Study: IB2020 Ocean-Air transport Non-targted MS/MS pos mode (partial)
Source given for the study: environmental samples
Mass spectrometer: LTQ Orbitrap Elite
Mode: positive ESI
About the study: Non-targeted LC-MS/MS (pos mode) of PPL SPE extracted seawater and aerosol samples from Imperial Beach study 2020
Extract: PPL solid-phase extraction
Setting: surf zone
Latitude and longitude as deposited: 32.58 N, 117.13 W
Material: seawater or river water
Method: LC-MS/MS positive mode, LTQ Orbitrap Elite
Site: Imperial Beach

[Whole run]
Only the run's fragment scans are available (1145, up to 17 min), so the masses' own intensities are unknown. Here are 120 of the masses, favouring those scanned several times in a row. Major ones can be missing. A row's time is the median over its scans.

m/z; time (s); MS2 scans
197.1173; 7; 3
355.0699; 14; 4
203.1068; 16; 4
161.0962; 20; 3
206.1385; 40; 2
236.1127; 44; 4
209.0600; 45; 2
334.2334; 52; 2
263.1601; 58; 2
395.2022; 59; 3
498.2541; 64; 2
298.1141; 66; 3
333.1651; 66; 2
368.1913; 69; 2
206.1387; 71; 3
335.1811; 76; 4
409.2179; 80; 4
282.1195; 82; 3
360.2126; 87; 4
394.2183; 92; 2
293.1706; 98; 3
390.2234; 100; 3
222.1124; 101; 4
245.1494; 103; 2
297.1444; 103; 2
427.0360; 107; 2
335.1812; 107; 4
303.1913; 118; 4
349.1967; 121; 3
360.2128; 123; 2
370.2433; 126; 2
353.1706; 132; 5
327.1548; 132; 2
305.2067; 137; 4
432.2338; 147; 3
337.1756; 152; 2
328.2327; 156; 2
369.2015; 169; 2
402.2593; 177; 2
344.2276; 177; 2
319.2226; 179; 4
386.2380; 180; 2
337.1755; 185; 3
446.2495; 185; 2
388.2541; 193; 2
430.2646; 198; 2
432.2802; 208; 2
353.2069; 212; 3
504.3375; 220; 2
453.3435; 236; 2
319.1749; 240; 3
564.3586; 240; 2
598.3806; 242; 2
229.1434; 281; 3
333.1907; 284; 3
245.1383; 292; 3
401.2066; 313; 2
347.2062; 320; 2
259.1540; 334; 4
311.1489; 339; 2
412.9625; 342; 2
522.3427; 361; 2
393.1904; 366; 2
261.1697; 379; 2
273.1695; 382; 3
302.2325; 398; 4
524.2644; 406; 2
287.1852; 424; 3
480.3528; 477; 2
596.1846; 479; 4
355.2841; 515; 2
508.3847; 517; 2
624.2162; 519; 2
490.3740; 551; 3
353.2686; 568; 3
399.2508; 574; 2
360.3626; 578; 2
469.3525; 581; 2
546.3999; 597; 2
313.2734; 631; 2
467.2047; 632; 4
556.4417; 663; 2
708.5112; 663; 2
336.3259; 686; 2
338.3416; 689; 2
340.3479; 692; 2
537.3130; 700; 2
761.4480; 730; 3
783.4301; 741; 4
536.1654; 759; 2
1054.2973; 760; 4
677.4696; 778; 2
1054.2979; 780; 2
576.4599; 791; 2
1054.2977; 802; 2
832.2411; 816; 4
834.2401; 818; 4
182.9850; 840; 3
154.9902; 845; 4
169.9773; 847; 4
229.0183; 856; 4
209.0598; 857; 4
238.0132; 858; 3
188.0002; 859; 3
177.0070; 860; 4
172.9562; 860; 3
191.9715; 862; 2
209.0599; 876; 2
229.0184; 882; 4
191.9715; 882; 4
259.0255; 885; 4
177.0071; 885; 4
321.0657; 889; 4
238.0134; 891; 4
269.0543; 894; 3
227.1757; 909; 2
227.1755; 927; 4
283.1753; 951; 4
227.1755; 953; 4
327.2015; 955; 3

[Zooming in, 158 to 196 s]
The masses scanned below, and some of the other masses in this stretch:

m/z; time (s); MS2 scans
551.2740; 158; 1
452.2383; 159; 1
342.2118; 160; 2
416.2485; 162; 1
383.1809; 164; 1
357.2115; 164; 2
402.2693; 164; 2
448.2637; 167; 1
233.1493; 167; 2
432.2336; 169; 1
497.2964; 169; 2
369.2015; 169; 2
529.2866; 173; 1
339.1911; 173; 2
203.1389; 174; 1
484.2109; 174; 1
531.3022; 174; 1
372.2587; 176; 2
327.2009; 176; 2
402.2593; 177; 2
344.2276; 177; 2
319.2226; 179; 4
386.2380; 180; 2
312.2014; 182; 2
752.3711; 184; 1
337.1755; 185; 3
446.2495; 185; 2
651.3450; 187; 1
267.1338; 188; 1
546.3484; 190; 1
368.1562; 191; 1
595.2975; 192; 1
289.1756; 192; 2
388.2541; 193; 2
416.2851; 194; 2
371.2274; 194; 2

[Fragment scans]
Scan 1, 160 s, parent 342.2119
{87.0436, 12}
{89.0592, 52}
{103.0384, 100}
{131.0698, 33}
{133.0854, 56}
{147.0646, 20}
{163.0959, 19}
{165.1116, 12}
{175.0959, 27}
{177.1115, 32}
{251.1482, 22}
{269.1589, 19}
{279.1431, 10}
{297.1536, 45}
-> Peaks explained: 297.1536 C12H25O8+, 177.1115 C8H17O4+, 133.0854 C6H13O3+, 131.0698 C6H11O3+, 103.0384 C4H7O3+, 89.0592 C4H9O2+. [M+NH4]+ of C14H28O8; a weak lead is CCOC(=O)COCCOCCOCCOCCOCCO or something close to it. (p = 0.51).
Possible structures for C14H28O8 [M+NH4]+ (probability): CCOC(=O)COCCOCCOCCOCCOCCO, p=42%; something else, p=58%

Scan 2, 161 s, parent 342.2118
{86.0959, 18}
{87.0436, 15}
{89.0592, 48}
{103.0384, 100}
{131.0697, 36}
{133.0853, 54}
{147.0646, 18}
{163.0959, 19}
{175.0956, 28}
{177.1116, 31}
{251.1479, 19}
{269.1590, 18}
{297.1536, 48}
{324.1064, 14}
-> Assigned ions: 133.0853 C6H13O3+, 103.0384 C4H7O3+. [M+NH4]+ of C14H28O8; a weak lead is CCOC(=O)COCCOCCOCCOCCOCCO or something close to it. (p = 0.51).
Possible structures for C14H28O8 [M+NH4]+ (probability): CCOC(=O)COCCOCCOCCOCCOCCO, p=42%; something else, p=58%

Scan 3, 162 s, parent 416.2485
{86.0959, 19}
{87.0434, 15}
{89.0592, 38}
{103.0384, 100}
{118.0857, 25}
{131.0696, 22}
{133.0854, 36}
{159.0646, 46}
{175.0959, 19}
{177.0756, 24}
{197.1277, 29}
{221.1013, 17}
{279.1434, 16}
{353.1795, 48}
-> Best ion formula, uncertain: C17H38NO10+. This scan alone may not settle the call. (p = 0.74)

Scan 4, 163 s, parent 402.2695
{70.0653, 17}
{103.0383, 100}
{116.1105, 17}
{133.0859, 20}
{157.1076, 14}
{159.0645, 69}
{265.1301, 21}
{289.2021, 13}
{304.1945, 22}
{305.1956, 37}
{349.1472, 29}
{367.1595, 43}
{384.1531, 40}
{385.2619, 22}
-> Best ion formula, uncertain: C17H40NO9+. This scan alone may not settle the call.

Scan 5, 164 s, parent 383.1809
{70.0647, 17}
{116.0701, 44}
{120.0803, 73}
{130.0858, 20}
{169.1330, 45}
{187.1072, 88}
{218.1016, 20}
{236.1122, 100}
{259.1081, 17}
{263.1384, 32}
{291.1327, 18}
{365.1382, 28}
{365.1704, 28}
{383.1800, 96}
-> Assigned product ions: 263.1384 C14H19N2O3+, 236.1122 C9H18NO6+, 187.1072 C8H15N2O3+, 169.1330 C9H17N2O+, 120.0803 C8H10N+, 116.0701 C5H10NO2+. Ion C18H27N2O7+, likely [M+H]+ of C18H26N2O7; structure open. (p = 0.88) Likely class: Carboxylic acids and derivatives.

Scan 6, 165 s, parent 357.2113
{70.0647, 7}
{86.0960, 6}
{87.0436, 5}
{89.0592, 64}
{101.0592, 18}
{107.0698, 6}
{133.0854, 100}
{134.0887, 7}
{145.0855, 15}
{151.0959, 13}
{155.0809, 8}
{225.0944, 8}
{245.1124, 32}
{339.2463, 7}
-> Fragments: 133.0854 C6H13O3+, 101.0592 C5H9O2+, 89.0592 C4H9O2+. Ion C15H33O9+, likely [M+H]+ of C15H32O9; structure open. (p = 0.96). Likely class: Glycerolipids.
Possible structures for C15H32O9 [M+H]+ (probability): 1,3-bis[2-[2-(2-hydroxyethoxy)ethoxy]ethoxy]propan-2-ol, OCCOCCOCCOCC(O)COCCOCCOCCO, p=10%; OCCOCCOCCOCCOCC(O)COCCOCCO (in silico), p=7%; something else, p=83%

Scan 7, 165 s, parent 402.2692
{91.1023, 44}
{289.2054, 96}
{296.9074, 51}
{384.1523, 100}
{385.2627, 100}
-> Best ion formula, uncertain: C17H40NO9+. This scan alone may not settle the call.

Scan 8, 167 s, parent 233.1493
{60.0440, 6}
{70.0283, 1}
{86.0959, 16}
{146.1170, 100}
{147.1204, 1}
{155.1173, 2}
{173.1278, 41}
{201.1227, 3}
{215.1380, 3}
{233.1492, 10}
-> Assigned ions: 173.1278 C8H17N2O2+, 146.1170 C7H16NO2+, 86.0959 C5H12N+. Ion C10H21N2O4+, likely [M+H]+ of C10H20N2O4; structure open. (p = 0.97). Likely class: Carboxylic acids and derivatives.
Possible structures for C10H20N2O4 [M+H]+ (probability): CCC(C)C(NC(=O)C(N)CO)C(=O)OC (in silico), p=12%; something else, p=88%

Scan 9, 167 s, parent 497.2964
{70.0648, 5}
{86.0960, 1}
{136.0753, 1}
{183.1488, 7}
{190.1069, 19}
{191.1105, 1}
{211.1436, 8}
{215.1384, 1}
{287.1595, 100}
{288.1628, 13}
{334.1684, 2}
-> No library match. Candidate ion formulas, none certain: C24H41N4O7+, score 0.13.

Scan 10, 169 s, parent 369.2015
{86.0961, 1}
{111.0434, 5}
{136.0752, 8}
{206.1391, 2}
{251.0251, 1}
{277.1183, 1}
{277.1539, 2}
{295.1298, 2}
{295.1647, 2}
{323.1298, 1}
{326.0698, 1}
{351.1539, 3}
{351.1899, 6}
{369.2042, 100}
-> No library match. Candidate ion formulas, none certain: C18H29N2O6+, score 0.78. Top candidate: [M+H]+ of C18H28N2O6. Under C18H29N2O6+: fragment formulas: 351.1899 C18H27N2O5+, 136.0752 C8H10NO+, 111.0434 C6H7O2+. Mass differences fit H2O to 351.1899.

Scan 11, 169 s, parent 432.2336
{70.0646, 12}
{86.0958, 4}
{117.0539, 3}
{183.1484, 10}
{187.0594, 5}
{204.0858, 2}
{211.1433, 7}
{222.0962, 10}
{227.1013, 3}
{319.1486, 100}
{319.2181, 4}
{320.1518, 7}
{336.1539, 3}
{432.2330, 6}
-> Fragment formulas: 319.1486 C13H23N2O7+, 70.0646 C4H8N+. Ion C19H34N3O8+, likely [M+H]+ of C19H33N3O8; structure open. (p = 0.94) Likely class: Carboxylic acids and derivatives.

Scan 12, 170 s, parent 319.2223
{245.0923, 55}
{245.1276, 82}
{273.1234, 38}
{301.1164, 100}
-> The ion is C15H31N2O5+. This scan alone may not settle the call.

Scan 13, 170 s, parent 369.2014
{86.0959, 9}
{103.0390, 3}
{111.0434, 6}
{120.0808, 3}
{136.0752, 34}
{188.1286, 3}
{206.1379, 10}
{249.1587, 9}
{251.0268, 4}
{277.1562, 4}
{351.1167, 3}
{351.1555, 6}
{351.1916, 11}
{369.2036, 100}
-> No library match. Formula: undetermined. Small ions: 136.0752 C8H10NO+, 120.0808 C8H10N+, 111.0434 C6H7O2+, 103.0390 C4H7O3+, 86.0959 C5H12N+.

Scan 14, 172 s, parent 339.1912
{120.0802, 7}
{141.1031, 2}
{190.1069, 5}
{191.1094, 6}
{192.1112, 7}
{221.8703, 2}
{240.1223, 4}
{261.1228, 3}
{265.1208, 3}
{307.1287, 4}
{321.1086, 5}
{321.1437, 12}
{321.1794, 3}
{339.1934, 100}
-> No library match. Formula: undetermined. Mass differences fit H2O to 321.1794. Small ions: 120.0802 C8H10N+.

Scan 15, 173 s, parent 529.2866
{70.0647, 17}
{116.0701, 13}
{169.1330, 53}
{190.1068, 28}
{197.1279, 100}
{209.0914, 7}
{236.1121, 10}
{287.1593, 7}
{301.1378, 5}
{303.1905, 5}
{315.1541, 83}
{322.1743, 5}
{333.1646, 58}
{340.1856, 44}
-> Best ion formula, uncertain: C24H41N4O9+. (p = 0.84)

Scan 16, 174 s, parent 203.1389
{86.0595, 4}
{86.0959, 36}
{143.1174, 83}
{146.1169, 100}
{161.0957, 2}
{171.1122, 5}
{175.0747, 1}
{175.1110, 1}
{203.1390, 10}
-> Assigned ions: 146.1169 C7H16NO2+, 143.1174 C7H15N2O+. The ion is C9H19N2O3+. (p = 1.00) Likely class: Carboxylic acids and derivatives.

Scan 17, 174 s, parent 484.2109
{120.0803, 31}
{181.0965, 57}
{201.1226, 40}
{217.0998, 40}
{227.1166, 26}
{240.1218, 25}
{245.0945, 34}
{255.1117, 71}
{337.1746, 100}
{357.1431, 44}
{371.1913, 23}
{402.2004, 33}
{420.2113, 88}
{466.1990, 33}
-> Peaks explained: 420.2113 C21H30N3O6+, 337.1746 C17H25N2O5+, 255.1117 C15H15N2O2+, 181.0965 C9H13N2O2+. Ion C22H34N3O7S+, likely [M+H]+ of C22H33N3O7S; structure open. (p = 0.79) Likely class: Carboxylic acids and derivatives.

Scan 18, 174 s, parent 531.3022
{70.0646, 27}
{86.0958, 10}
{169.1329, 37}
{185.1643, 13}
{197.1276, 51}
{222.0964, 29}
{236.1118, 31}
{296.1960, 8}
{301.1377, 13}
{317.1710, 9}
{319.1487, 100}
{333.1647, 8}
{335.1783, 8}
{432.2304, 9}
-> Assigned product ions: 319.1487 C13H23N2O7+, 236.1118 C9H18NO6+, 197.1276 C10H17N2O2+, 169.1329 C9H17N2O+. Ion C24H43N4O9+, likely [M+H]+ of C24H42N4O9; structure open. (p = 0.74)

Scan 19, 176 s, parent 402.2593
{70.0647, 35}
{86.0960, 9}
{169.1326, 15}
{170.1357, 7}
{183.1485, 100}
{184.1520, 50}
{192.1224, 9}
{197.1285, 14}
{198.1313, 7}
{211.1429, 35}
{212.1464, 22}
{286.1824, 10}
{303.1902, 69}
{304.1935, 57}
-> Fragments: 303.1902 C14H27N2O5+, 211.1429 C11H19N2O2+, 183.1485 C10H19N2O+, 70.0647 C4H8N+. Best ion formula, uncertain: C19H36N3O6+. (p = 0.67)

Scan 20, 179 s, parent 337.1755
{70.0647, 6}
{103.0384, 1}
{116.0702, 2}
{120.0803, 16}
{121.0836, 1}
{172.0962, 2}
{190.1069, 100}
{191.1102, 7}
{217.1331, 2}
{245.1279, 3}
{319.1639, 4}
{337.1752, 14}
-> Assigned product ions: 190.1069 C8H16NO4+, 120.0803 C8H10N+. Ion C17H25N2O5+, likely [M+H]+ of C17H24N2O5; structure open. (p = 0.99). Likely class: Carboxylic acids and derivatives.
Possible structures for C17H24N2O5 [M+H]+ (probability): NC(Cc1ccccc1)C(=O)N1CCCC1C(=O)OCC(O)CO (in silico), p=23%; something else, p=77%

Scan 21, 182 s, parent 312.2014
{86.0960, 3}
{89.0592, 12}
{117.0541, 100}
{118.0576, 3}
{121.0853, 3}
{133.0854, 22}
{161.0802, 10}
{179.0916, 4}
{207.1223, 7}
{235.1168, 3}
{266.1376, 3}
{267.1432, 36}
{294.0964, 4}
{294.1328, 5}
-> Ion C13H30NO7+, likely [M+NH4]+ of C13H26O7; structure open. (p = 0.74)

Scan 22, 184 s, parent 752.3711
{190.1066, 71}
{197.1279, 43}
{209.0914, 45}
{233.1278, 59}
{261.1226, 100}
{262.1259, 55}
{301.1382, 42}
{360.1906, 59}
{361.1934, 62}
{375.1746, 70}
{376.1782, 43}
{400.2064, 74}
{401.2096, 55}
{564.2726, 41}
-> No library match. Formula: undetermined.

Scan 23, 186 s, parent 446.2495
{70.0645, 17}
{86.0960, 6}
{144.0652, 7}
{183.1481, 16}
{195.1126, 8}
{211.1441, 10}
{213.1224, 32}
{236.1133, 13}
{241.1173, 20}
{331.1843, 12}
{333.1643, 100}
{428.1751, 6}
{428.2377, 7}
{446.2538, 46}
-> Assigned ions: 333.1643 C14H25N2O7+, 213.1224 C10H17N2O3+. C20H36N3O8+ fits the precursor's mass; [M+H]+ of C20H35N3O8. Structure not assigned.

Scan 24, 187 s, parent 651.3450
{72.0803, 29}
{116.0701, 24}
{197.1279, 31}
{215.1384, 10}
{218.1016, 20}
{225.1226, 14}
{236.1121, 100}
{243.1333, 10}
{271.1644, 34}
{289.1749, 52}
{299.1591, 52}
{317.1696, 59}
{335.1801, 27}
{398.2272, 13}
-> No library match. Candidate ion formulas, none certain: C28H51N4O13+, score 0.12. Small ions: 116.0701 C5H10NO2+, 72.0803 C4H10N+.

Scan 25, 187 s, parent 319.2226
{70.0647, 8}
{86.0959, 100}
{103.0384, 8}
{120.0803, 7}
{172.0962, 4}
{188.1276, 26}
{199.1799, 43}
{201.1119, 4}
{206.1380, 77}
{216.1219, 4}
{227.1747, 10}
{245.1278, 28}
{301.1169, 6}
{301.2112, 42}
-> Fragment formulas: 301.2112 C15H29N2O4+, 227.1747 C12H23N2O2+, 206.1380 C9H20NO4+, 199.1799 C11H23N2O+, 188.1276 C9H18NO3+, 86.0959 C5H12N+. Ion C15H31N2O5+, likely [M+H]+ of C15H30N2O5; structure open. (p = 0.99) Likely class: Carboxylic acids and derivatives.

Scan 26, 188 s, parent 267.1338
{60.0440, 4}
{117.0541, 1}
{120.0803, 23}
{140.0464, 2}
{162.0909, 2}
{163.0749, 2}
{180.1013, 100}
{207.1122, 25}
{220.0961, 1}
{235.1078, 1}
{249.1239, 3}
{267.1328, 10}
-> Fragments: 207.1122 C11H15N2O2+, 180.1013 C10H14NO2+, 120.0803 C8H10N+. Ion C13H19N2O4+, likely [M+H]+ of C13H18N2O4; structure open. (p = 0.98). Likely class: Carboxylic acids and derivatives.
Possible structures for C13H18N2O4 [M+H]+ (probability): COC(=O)C(Cc1ccccc1)NC(=O)C(N)CO (in silico), p=19%; COC(=O)C(Cc1ccccc1)NC(=O)C(O)CN, p=4%; something else, p=77%

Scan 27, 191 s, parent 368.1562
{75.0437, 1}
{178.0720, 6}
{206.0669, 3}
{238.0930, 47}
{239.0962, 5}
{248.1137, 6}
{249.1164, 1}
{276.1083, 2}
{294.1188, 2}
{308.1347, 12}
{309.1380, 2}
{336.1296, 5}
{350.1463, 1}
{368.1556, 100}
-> Assigned ions: 308.1347 C13H18N5O4+, 248.1137 C11H14N5O2+, 238.0930 C9H12N5O3+, 178.0720 C7H8N5O+. Best ion formula, uncertain: C15H22N5O6+. (p = 0.61)

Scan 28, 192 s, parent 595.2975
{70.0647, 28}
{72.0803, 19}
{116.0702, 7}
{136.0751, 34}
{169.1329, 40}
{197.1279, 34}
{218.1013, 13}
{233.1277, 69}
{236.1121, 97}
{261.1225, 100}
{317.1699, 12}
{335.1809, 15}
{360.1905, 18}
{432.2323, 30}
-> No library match. Candidate ion formulas, none certain: C28H43N4O10+, score 0.34. Small ions: 169.1329 C9H17N2O+, 136.0751 C8H10NO+, 116.0702 C5H10NO2+, 72.0803 C4H10N+, 70.0647 C4H8N+.

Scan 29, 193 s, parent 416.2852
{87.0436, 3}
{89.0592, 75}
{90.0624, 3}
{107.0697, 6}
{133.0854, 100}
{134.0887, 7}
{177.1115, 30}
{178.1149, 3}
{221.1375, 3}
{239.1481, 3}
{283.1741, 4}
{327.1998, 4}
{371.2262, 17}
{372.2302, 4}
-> Ion C18H42NO9+, likely [M+NH4]+ of C18H38O9; structure open. (p = 0.84). Likely class: Organooxygen compounds.
Possible structures for C18H38O9 [M+NH4]+ (probability): 3,6,9,12,15,18,21,24-octaoxahexacosan-1-ol, CCOCCOCCOCCOCCOCCOCCOCCOCCO, p=41%; something else, p=59%

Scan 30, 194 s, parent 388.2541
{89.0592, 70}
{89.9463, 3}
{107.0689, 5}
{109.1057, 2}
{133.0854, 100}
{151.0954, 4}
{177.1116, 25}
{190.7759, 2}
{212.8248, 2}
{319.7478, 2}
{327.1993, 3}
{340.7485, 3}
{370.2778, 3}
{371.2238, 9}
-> Assigned product ions: 177.1116 C8H17O4+, 133.0854 C6H13O3+, 89.0592 C4H9O2+. Likely Octaethylene glycol, OCCOCCOCCOCCOCCOCCOCCOCCO (C16H34O9, [M+NH4]+). (p = 0.89). Likely class: Organooxygen compounds.
Possible structures for C16H34O9 [M+NH4]+ (probability): Octaethylene glycol, OCCOCCOCCOCCOCCOCCOCCOCCO, p=89%; something else, p=11%

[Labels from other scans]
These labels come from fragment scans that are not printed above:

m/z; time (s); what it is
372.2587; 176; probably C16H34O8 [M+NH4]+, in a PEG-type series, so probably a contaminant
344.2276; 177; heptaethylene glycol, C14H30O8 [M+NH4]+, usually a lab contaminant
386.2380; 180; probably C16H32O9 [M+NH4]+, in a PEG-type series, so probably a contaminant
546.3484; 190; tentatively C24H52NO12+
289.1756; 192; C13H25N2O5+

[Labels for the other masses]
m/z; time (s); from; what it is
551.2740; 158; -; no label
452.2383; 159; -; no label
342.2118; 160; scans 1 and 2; tentatively CCOC(=O)COCCOCCOCCOCCOCCO or an isomer, C14H28O8 [M+NH4]+, usually a lab contaminant
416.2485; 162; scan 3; tentatively C17H38NO10+
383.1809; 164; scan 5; probably C18H26N2O7 [M+H]+
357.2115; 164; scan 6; probably C15H32O9 [M+H]+
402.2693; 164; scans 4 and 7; tentatively C17H40NO9+
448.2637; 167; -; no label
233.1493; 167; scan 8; probably C10H20N2O4 [M+H]+
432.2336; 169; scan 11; probably C19H33N3O8 [M+H]+
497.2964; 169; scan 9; no label
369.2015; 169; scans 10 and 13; no label
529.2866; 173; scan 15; tentatively C24H41N4O9+
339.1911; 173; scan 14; no label
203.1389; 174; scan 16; C9H19N2O3+
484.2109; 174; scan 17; probably C22H33N3O7S [M+H]+
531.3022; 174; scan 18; probably C24H42N4O9 [M+H]+
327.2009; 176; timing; probably [M+H]+ of the molecule that gives 344.2276 (heptaethylene glycol), usually a lab contaminant
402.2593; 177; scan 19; tentatively C19H36N3O6+
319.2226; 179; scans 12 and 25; probably C15H30N2O5 [M+H]+
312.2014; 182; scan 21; probably C13H26O7 [M+NH4]+
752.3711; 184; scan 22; no label
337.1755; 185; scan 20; probably C17H24N2O5 [M+H]+
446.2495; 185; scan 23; probably C20H35N3O8 [M+H]+
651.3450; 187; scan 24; no label
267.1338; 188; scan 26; probably C13H18N2O4 [M+H]+
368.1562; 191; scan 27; tentatively C15H22N5O6+
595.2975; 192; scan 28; no label
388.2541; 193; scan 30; likely Octaethylene glycol, C16H34O9 [M+NH4]+, usually a lab contaminant
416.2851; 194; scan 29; probably C18H38O9 [M+NH4]+, in a PEG-type series, so probably a contaminant
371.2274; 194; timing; probably [M+H]+ of the molecule that gives 388.2541 (likely Octaethylene glycol), usually a lab contaminant

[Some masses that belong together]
- At 177 s, 2 masses probably come from one molecule, heptaethylene glycol (C14H30O8), usually a lab contaminant: 344.2276 [M+NH4]+ and 327.2009 [M+H]+.
- At 193 s, 2 masses probably come from one molecule, likely Octaethylene glycol (C16H34O9), usually a lab contaminant: 388.2541 [M+NH4]+ and 371.2274 [M+H]+.